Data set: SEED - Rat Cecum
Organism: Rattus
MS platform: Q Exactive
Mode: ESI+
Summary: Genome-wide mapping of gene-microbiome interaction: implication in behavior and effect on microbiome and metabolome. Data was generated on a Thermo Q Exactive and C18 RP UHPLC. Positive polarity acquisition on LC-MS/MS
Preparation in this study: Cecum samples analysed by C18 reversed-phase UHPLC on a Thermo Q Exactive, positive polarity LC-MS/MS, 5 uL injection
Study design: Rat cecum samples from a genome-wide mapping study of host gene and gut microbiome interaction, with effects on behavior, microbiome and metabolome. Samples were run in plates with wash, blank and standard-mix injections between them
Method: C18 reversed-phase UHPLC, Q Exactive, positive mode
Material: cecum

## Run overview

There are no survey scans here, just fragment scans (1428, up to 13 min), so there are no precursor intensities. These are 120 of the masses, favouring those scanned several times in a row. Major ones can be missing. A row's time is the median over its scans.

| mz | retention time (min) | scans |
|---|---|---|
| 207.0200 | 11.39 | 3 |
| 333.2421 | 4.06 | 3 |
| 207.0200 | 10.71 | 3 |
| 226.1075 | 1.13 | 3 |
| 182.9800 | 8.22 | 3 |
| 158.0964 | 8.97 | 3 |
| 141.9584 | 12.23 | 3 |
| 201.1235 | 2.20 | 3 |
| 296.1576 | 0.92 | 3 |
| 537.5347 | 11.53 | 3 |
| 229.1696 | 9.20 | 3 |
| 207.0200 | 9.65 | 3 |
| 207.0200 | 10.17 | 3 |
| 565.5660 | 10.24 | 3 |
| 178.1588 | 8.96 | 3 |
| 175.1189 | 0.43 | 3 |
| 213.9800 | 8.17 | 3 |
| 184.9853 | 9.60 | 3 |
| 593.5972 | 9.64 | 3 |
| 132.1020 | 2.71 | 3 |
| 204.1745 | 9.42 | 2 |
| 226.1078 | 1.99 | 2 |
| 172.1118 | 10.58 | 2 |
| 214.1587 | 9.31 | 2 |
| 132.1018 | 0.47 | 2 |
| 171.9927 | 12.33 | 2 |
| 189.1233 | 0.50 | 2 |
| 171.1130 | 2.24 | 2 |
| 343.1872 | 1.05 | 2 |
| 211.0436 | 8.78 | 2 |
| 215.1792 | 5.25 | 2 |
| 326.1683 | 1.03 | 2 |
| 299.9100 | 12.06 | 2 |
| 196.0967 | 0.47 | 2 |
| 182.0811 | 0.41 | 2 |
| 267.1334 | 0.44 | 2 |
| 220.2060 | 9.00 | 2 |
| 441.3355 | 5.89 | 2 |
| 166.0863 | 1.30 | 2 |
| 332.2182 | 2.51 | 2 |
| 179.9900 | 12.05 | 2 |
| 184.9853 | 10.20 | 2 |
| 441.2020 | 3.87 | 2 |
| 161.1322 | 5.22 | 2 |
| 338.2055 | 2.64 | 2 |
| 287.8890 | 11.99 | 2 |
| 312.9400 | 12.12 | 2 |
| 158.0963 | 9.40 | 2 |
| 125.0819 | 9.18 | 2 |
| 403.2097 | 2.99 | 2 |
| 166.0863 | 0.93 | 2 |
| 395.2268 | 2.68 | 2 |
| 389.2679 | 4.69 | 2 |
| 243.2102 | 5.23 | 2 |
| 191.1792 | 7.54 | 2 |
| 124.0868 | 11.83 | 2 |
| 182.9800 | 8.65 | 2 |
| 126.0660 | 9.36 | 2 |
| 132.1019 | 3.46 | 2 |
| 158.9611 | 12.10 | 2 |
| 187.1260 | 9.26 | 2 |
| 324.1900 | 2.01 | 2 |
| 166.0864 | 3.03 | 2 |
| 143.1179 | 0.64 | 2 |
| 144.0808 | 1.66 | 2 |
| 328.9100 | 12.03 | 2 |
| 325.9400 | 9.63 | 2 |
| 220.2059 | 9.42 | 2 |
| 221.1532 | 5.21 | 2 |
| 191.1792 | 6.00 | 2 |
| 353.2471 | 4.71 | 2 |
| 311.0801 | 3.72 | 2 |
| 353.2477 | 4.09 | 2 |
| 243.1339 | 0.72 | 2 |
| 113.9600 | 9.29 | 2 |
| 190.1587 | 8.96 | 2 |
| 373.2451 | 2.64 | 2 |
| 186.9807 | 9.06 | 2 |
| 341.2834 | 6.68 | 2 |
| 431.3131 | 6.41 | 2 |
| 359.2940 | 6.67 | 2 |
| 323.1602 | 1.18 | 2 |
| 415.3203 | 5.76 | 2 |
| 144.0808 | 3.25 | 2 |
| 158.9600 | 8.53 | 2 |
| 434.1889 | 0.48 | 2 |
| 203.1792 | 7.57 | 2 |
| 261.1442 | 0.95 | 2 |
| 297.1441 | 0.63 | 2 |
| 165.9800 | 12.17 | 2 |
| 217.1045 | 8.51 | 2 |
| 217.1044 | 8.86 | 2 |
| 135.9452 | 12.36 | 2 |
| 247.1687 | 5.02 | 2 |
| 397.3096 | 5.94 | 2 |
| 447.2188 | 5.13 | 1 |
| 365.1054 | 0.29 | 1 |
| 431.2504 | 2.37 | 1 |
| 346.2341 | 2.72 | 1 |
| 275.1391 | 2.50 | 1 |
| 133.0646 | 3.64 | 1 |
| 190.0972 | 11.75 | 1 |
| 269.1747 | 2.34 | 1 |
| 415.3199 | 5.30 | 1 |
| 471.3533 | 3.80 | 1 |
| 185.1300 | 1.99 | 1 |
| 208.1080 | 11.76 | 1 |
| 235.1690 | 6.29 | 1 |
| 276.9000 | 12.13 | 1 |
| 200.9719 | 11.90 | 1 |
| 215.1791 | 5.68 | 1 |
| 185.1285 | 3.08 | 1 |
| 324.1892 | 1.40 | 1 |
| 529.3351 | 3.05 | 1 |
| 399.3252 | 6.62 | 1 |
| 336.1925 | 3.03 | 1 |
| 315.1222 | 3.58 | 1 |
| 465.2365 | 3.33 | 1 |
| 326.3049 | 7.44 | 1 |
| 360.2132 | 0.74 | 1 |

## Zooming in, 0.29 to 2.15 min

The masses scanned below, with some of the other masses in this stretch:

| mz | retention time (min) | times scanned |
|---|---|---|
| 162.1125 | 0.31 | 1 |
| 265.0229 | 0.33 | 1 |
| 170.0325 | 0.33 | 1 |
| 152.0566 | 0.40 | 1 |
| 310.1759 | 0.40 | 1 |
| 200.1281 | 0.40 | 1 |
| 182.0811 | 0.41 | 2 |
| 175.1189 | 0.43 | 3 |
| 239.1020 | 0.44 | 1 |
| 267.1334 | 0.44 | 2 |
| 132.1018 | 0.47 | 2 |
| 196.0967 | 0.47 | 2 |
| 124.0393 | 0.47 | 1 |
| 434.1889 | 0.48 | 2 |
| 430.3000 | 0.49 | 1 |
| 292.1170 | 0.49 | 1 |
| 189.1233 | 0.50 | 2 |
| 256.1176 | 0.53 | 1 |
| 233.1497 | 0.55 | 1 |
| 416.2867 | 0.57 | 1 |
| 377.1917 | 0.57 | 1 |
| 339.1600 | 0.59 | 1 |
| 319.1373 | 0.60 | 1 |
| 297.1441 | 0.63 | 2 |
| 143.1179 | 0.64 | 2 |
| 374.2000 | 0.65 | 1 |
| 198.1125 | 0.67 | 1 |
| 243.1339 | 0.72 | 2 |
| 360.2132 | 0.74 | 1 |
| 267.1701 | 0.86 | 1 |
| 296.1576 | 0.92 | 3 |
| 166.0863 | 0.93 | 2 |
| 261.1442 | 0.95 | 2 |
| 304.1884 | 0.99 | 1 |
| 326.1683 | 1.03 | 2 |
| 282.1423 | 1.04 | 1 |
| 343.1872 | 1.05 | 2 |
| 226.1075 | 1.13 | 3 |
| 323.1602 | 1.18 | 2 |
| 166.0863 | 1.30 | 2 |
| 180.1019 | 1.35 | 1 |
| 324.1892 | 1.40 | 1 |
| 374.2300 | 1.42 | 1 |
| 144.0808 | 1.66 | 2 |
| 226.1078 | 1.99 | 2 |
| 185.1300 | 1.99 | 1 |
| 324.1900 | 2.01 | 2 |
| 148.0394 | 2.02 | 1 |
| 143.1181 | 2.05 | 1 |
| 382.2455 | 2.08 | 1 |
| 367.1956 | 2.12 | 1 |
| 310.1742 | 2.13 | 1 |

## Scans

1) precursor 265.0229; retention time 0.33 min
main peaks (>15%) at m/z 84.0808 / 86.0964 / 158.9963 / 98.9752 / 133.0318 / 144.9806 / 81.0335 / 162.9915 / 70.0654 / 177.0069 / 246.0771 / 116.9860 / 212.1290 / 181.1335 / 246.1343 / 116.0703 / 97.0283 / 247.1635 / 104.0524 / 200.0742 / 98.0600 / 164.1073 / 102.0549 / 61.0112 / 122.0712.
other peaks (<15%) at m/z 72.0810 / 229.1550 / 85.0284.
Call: By mass alone: 116.0703 C5H10NO2+, 102.0549 C4H8NO2+, 98.0600 C5H8NO+, 97.0283 C5H5O2+, 85.0284 C4H5O2+, 84.0808 C5H10N+, 81.0335 C5H5O+, 70.0654 C4H8N+.

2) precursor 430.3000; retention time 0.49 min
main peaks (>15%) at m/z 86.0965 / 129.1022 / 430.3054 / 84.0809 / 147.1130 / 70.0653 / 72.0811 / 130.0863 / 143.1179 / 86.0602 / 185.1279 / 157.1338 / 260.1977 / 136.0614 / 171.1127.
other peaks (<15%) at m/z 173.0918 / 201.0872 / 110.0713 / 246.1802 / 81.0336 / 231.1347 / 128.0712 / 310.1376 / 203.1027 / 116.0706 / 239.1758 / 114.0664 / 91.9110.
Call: By mass alone: 173.0918 C7H13N2O3+, 171.1127 C8H15N2O2+, 157.1338 C8H17N2O+, 147.1130 C6H15N2O2+, 143.1179 C7H15N2O+, 130.0863 C6H12NO2+, 129.1022 C6H13N2O+, 128.0712 C6H10NO2+, 116.0706 C5H10NO2+, 110.0713 C5H8N3+, 86.0965 C5H12N+, 86.0602 C4H8NO+, 84.0809 C5H10N+, 81.0336 C5H5O+, 72.0811 C4H10N+, 70.0653 C4H8N+.

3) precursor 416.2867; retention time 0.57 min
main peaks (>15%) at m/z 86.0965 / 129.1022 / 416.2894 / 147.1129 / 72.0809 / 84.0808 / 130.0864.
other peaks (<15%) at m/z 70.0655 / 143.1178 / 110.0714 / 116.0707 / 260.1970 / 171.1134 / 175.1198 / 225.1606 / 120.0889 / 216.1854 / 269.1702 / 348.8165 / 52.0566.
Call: By mass alone: 147.1129 C6H15N2O2+, 143.1178 C7H15N2O+, 130.0864 C6H12NO2+, 129.1022 C6H13N2O+, 116.0707 C5H10NO2+, 110.0714 C5H8N3+, 86.0965 C5H12N+, 84.0808 C5H10N+, 72.0809 C4H10N+, 70.0655 C4H8N+. Formula candidates: C19H38N5O5+, score 0.11.

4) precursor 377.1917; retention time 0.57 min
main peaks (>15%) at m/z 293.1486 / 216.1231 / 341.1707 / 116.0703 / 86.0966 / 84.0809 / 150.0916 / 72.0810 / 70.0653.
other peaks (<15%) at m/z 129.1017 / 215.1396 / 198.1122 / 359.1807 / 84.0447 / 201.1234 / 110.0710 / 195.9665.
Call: Ion C16H29N2O8+, likely [M+H]+ of C16H28N2O8; structure open. Confidence 0.89.
Peak formulas, by exact mass:
  359.1807 C16H27N2O7+ loss of H2O
  341.1707 C16H25N2O6+ loss of 2 H2O
  293.1486 C15H21N2O4+
  216.1231 C10H18NO4+
  215.1396 C10H19N2O3+
  201.1234 C9H17N2O3+
  198.1122 C10H16NO3+
  150.0916 C9H12NO+
  129.1017 C6H13N2O+
  116.0703 C5H10NO2+
  86.0966 C5H12N+
  84.0809 C5H10N+
  84.0447 C4H6NO+
  72.0810 C4H10N+
  70.0653 C4H8N+
Structure candidates for C16H28N2O8 [M+H]+, most likely first:
  CC(C)C(NCC(=O)C(O)C(O)C(O)CO)C(=O)N1CCCC1C(=O)O (in silico) 9%
  CC(C)C(NCC1(O)OC(CO)C(O)C1O)C(=O)N1CCCC1C(=O)O (in silico) 5%
  none of these 86%

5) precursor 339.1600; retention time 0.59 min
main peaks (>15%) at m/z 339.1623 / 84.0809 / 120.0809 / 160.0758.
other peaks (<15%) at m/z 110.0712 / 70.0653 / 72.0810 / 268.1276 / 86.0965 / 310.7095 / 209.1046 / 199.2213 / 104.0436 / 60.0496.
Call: By mass alone: 120.0809 C8H10N+, 110.0712 C5H8N3+, 86.0965 C5H12N+, 84.0809 C5H10N+, 72.0810 C4H10N+, 70.0653 C4H8N+.

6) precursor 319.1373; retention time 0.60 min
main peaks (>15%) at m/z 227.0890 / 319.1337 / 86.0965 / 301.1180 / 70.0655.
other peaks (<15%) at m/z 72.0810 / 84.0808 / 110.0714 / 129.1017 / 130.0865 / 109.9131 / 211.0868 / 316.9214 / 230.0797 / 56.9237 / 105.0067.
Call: By mass alone: 130.0865 C6H12NO2+, 110.0714 C5H8N3+, 86.0965 C5H12N+, 84.0808 C5H10N+, 72.0810 C4H10N+, 70.0655 C4H8N+.

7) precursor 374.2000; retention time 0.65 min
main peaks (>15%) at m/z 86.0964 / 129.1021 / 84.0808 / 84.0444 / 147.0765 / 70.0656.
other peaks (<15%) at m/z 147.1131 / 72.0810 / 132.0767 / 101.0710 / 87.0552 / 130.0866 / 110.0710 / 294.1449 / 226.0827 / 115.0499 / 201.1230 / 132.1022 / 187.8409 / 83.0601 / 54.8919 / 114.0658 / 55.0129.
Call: By mass alone: 147.1131 C6H15N2O2+, 147.0765 C5H11N2O3+, 132.1022 C6H14NO2+, 130.0866 C6H12NO2+, 129.1021 C6H13N2O+, 115.0499 C4H7N2O2+, 114.0658 C4H8N3O+, 110.0710 C5H8N3+, 101.0710 C4H9N2O+, 87.0552 C3H7N2O+, 86.0964 C5H12N+, 84.0808 C5H10N+, 84.0444 C4H6NO+, 83.0601 C4H7N2+, 72.0810 C4H10N+, 70.0656 C4H8N+.

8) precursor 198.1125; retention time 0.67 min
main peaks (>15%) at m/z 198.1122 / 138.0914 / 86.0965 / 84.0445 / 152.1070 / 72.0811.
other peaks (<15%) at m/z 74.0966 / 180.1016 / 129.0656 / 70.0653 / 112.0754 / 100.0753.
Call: Ion formula C10H16NO3+; adduct and structure open. A better scan would help confirm this. Confidence 0.97.
Peak formulas, by exact mass:
  198.1122 C10H16NO3+ precursor
  180.1016 C10H14NO2+ loss of H2O
  152.1070 C9H14NO+ loss of CH2O2
  138.0914 C8H12NO+ loss of C2H4O2
  112.0754 C6H10NO+ loss of C4H6O2
  100.0753 C5H10NO+ loss of C5H6O2
  86.0965 C5H12N+
  84.0445 C4H6NO+
  74.0966 C4H12N+
  72.0811 C4H10N+
  70.0653 C4H8N+

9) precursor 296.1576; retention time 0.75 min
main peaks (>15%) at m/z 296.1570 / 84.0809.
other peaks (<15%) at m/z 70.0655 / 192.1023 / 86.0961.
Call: Ion C12H23N3NaO4+, likely [M+Na]+ of C12H23N3O4; structure open. A better scan would help confirm this. Confidence 0.75.
Peak formulas, by exact mass:
  296.1570 C12H23N3NaO4+ precursor
  192.1023 C11H14NO2+
  86.0961 C5H12N+
  84.0809 C5H10N+
  70.0655 C4H8N+

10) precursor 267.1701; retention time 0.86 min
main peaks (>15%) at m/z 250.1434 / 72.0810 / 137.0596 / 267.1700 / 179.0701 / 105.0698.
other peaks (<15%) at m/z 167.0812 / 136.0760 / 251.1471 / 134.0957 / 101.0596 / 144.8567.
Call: Likely COc1cc(CCC(=O)NCCCCN)ccc1O (C14H22N2O3, [M+H]+). Confidence 0.76.
Peak formulas, by exact mass:
  267.1700 C14H23N2O3+ precursor
  250.1434 C14H20NO3+ loss of NH3
  179.0701 C10H11O3+ (piece *C(=O)CCc1ccc(O)c(OC)c1)
  167.0812 C8H11N2O2+
  137.0596 C8H9O2+ (piece *Cc1ccc(O)c(OC)c1)
  136.0760 C8H10NO+
  134.0957 C9H12N+
  105.0698 C8H9+
  101.0596 C5H9O2+
  72.0810 C4H10N+ (piece *CCCCN)
Structure candidates for C14H22N2O3 [M+H]+, most likely first:
  COc1cc(CCC(=O)NCCCCN)ccc1O 76%
  none of these 24%

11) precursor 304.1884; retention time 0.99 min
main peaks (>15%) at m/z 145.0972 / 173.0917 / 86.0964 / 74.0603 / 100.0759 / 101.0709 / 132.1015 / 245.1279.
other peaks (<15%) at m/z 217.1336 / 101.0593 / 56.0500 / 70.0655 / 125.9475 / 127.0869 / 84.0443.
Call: By mass alone: 145.0972 C6H13N2O2+, 127.0869 C6H11N2O+, 101.0709 C4H9N2O+, 100.0759 C5H10NO+, 86.0964 C5H12N+, 84.0443 C4H6NO+, 74.0603 C3H8NO+, 70.0655 C4H8N+, 56.0500 C3H6N+.

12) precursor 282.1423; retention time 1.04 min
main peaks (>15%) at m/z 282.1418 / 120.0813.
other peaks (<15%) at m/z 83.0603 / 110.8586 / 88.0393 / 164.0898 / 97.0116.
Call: By mass alone: 88.0393 C3H6NO2+, 83.0603 C4H7N2+.

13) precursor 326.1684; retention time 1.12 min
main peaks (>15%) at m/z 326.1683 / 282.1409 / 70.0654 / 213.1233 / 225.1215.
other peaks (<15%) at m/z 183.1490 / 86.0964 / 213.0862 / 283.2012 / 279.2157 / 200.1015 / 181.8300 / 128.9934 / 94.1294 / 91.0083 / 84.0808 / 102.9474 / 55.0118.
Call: Ion C13H25N3NaO5+, likely [M+Na]+ of C13H25N3O5; structure open. Confidence 0.82.
Peak formulas, by exact mass:
  326.1683 C13H25N3NaO5+ precursor
  225.1215 C9H18N2NaO3+
  213.1233 C10H17N2O3+
  213.0862 C9H13N2O4+
  183.1490 C10H19N2O+
  128.9934 C3HN2O4+
  86.0964 C5H12N+
  84.0808 C5H10N+
  70.0654 C4H8N+

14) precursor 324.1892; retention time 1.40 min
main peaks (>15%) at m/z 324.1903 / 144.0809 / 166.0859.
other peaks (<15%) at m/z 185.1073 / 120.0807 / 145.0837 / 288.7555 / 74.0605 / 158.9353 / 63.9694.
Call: By mass alone: 120.0807 C8H10N+, 74.0605 C3H8NO+.

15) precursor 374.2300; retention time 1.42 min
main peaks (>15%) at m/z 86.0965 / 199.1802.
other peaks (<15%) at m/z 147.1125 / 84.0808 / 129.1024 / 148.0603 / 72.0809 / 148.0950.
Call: Tentatively Ile-Ile-Glu, CCC(C)C(N)C(=O)NC(C(=O)NC(CCC(=O)O)C(=O)O)C(C)CC or a related isomer (C17H31N3O6, [M+H]+). Confidence 0.51.
Peak formulas, by exact mass:
  199.1802 C11H23N2O+
  148.0603 C5H10NO4+
  147.1125 C6H15N2O2+
  129.1024 C6H13N2O+
  86.0965 C5H12N+
  84.0808 C5H10N+
  72.0809 C4H10N+
Structure candidates for C17H31N3O6 [M+H]+, most likely first:
  Ile-Ile-Glu, CCC(C)C(N)C(=O)NC(C(=O)NC(CCC(=O)O)C(=O)O)C(C)CC 16%
  Leu-Leu-Glu, CC(C)CC(N)C(=O)NC(CC(C)C)C(=O)NC(CCC(=O)O)C(=O)O 10%
  Ile-Leu-Glu, CCC(C)C(N)C(=O)NC(CC(C)C)C(=O)NC(CCC(=O)O)C(=O)O 7%
  Leu-Ile-Glu, CCC(C)C(NC(=O)C(N)CC(C)C)C(=O)NC(CCC(=O)O)C(=O)O 5%
  none of these 62%

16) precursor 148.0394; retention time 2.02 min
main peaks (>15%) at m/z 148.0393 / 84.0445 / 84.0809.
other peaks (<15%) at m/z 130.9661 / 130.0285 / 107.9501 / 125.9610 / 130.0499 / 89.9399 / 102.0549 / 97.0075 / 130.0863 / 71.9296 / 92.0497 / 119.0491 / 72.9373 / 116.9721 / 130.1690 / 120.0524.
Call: Ion C8H6NO2+, likely [M+H]+ of C8H5NO2; structure open.

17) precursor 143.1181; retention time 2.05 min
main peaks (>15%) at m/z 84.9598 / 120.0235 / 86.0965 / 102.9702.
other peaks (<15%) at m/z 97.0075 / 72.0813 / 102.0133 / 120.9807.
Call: Ion C7H15N2O+, likely [M+H]+ of C7H14N2O; structure open. Much of the strong signal is not assigned to this ion.

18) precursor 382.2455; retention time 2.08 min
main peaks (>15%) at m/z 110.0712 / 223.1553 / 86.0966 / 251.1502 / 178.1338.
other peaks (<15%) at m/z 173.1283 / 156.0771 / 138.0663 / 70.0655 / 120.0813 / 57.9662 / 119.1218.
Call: Tentatively CCC(C)C(NC(=O)C(Cc1cnc[nH]1)NC(=O)C(N)CC(C)C)C(=O)O or a related isomer (C18H31N5O4, [M+H]+). Confidence 0.52.
Peak formulas, by exact mass:
  251.1502 C12H19N4O2+
  223.1553 C11H19N4O+
  178.1338 C10H16N3+
  173.1283 C8H17N2O2+
  156.0771 C6H10N3O2+
  138.0663 C6H8N3O+
  120.0813 C8H10N+
  110.0712 C5H8N3+
  86.0966 C5H12N+
  70.0655 C4H8N+

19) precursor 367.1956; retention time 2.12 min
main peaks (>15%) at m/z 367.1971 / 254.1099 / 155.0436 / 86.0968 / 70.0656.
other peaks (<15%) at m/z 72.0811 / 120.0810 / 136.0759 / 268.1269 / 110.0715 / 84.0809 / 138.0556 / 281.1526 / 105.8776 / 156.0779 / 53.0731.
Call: Ion C15H28N4NaO5+, likely [M+Na]+ of C15H28N4O5; structure open. Confidence 0.76.
Peak formulas, by exact mass:
  367.1971 C15H28N4NaO5+ precursor
  268.1269 C10H19N3NaO4+ loss of C5H9NO
  254.1099 C9H17N3NaO4+
  156.0779 C9H11NNa+
  155.0436 C4H8N2NaO3+
  138.0556 C7H8NO2+
  136.0759 C8H10NO+
  120.0810 C8H10N+
  110.0715 C5H8N3+
  86.0968 C5H12N+
  84.0809 C5H10N+
  72.0811 C4H10N+
  70.0656 C4H8N+

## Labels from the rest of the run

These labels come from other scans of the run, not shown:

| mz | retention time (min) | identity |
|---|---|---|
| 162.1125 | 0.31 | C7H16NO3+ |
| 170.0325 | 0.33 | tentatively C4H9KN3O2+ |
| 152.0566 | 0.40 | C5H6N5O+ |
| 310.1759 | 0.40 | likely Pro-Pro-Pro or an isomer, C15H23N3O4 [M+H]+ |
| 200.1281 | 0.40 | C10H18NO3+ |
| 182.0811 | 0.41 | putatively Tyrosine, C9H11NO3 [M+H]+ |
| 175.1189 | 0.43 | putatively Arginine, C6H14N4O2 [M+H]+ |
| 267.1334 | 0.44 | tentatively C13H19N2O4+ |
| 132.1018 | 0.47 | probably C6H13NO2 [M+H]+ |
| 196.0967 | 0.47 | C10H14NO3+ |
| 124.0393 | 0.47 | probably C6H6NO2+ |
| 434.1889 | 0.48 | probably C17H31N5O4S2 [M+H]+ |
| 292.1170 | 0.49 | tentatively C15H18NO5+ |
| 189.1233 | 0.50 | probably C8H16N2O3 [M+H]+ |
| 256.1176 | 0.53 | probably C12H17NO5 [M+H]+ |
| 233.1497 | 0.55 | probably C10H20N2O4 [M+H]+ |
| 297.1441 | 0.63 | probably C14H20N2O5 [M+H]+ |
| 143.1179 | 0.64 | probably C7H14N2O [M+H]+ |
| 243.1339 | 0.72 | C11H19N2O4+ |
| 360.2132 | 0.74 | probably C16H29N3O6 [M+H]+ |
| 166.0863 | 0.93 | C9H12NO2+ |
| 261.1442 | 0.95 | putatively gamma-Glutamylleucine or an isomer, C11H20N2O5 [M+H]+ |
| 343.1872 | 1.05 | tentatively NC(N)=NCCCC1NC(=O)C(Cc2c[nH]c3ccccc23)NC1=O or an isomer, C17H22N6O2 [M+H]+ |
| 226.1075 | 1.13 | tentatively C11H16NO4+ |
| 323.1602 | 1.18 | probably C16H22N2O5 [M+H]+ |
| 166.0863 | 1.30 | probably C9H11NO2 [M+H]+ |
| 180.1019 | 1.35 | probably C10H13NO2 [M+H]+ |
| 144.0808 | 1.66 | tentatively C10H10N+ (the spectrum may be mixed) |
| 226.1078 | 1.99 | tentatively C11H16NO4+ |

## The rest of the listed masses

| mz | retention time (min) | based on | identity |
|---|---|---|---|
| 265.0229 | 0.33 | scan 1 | not assigned |
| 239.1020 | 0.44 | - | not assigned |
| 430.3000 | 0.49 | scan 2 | not assigned |
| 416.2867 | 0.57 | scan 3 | not assigned |
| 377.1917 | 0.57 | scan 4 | probably C16H28N2O8 [M+H]+ |
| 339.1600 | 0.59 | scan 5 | not assigned |
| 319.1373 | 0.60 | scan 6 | not assigned |
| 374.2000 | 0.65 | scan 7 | not assigned |
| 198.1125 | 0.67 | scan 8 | probably C10H16NO3+ |
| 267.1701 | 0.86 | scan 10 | likely COc1cc(CCC(=O)NCCCCN)ccc1O, C14H22N2O3 [M+H]+ |
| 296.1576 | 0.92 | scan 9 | probably C12H23N3O4 [M+Na]+ |
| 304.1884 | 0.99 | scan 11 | not assigned |
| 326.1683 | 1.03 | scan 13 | probably C13H25N3O5 [M+Na]+ |
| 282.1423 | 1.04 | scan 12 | not assigned |
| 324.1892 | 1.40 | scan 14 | not assigned |
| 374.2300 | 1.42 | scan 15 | tentatively Ile-Ile-Glu or an isomer, C17H31N3O6 [M+H]+ |
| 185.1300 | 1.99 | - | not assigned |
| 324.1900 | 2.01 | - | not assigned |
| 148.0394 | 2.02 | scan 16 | probably C8H5NO2 [M+H]+ |
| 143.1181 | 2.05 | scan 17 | probably C7H14N2O [M+H]+ (the spectrum may be mixed) |
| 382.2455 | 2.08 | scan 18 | tentatively CCC(C)C(NC(=O)C(Cc1cnc[nH]1)NC(=O)C(N)CC(C)C)C(=O)O or an isomer, C18H31N5O4 [M+H]+ |
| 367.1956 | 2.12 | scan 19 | probably C15H28N4O5 [M+Na]+ |
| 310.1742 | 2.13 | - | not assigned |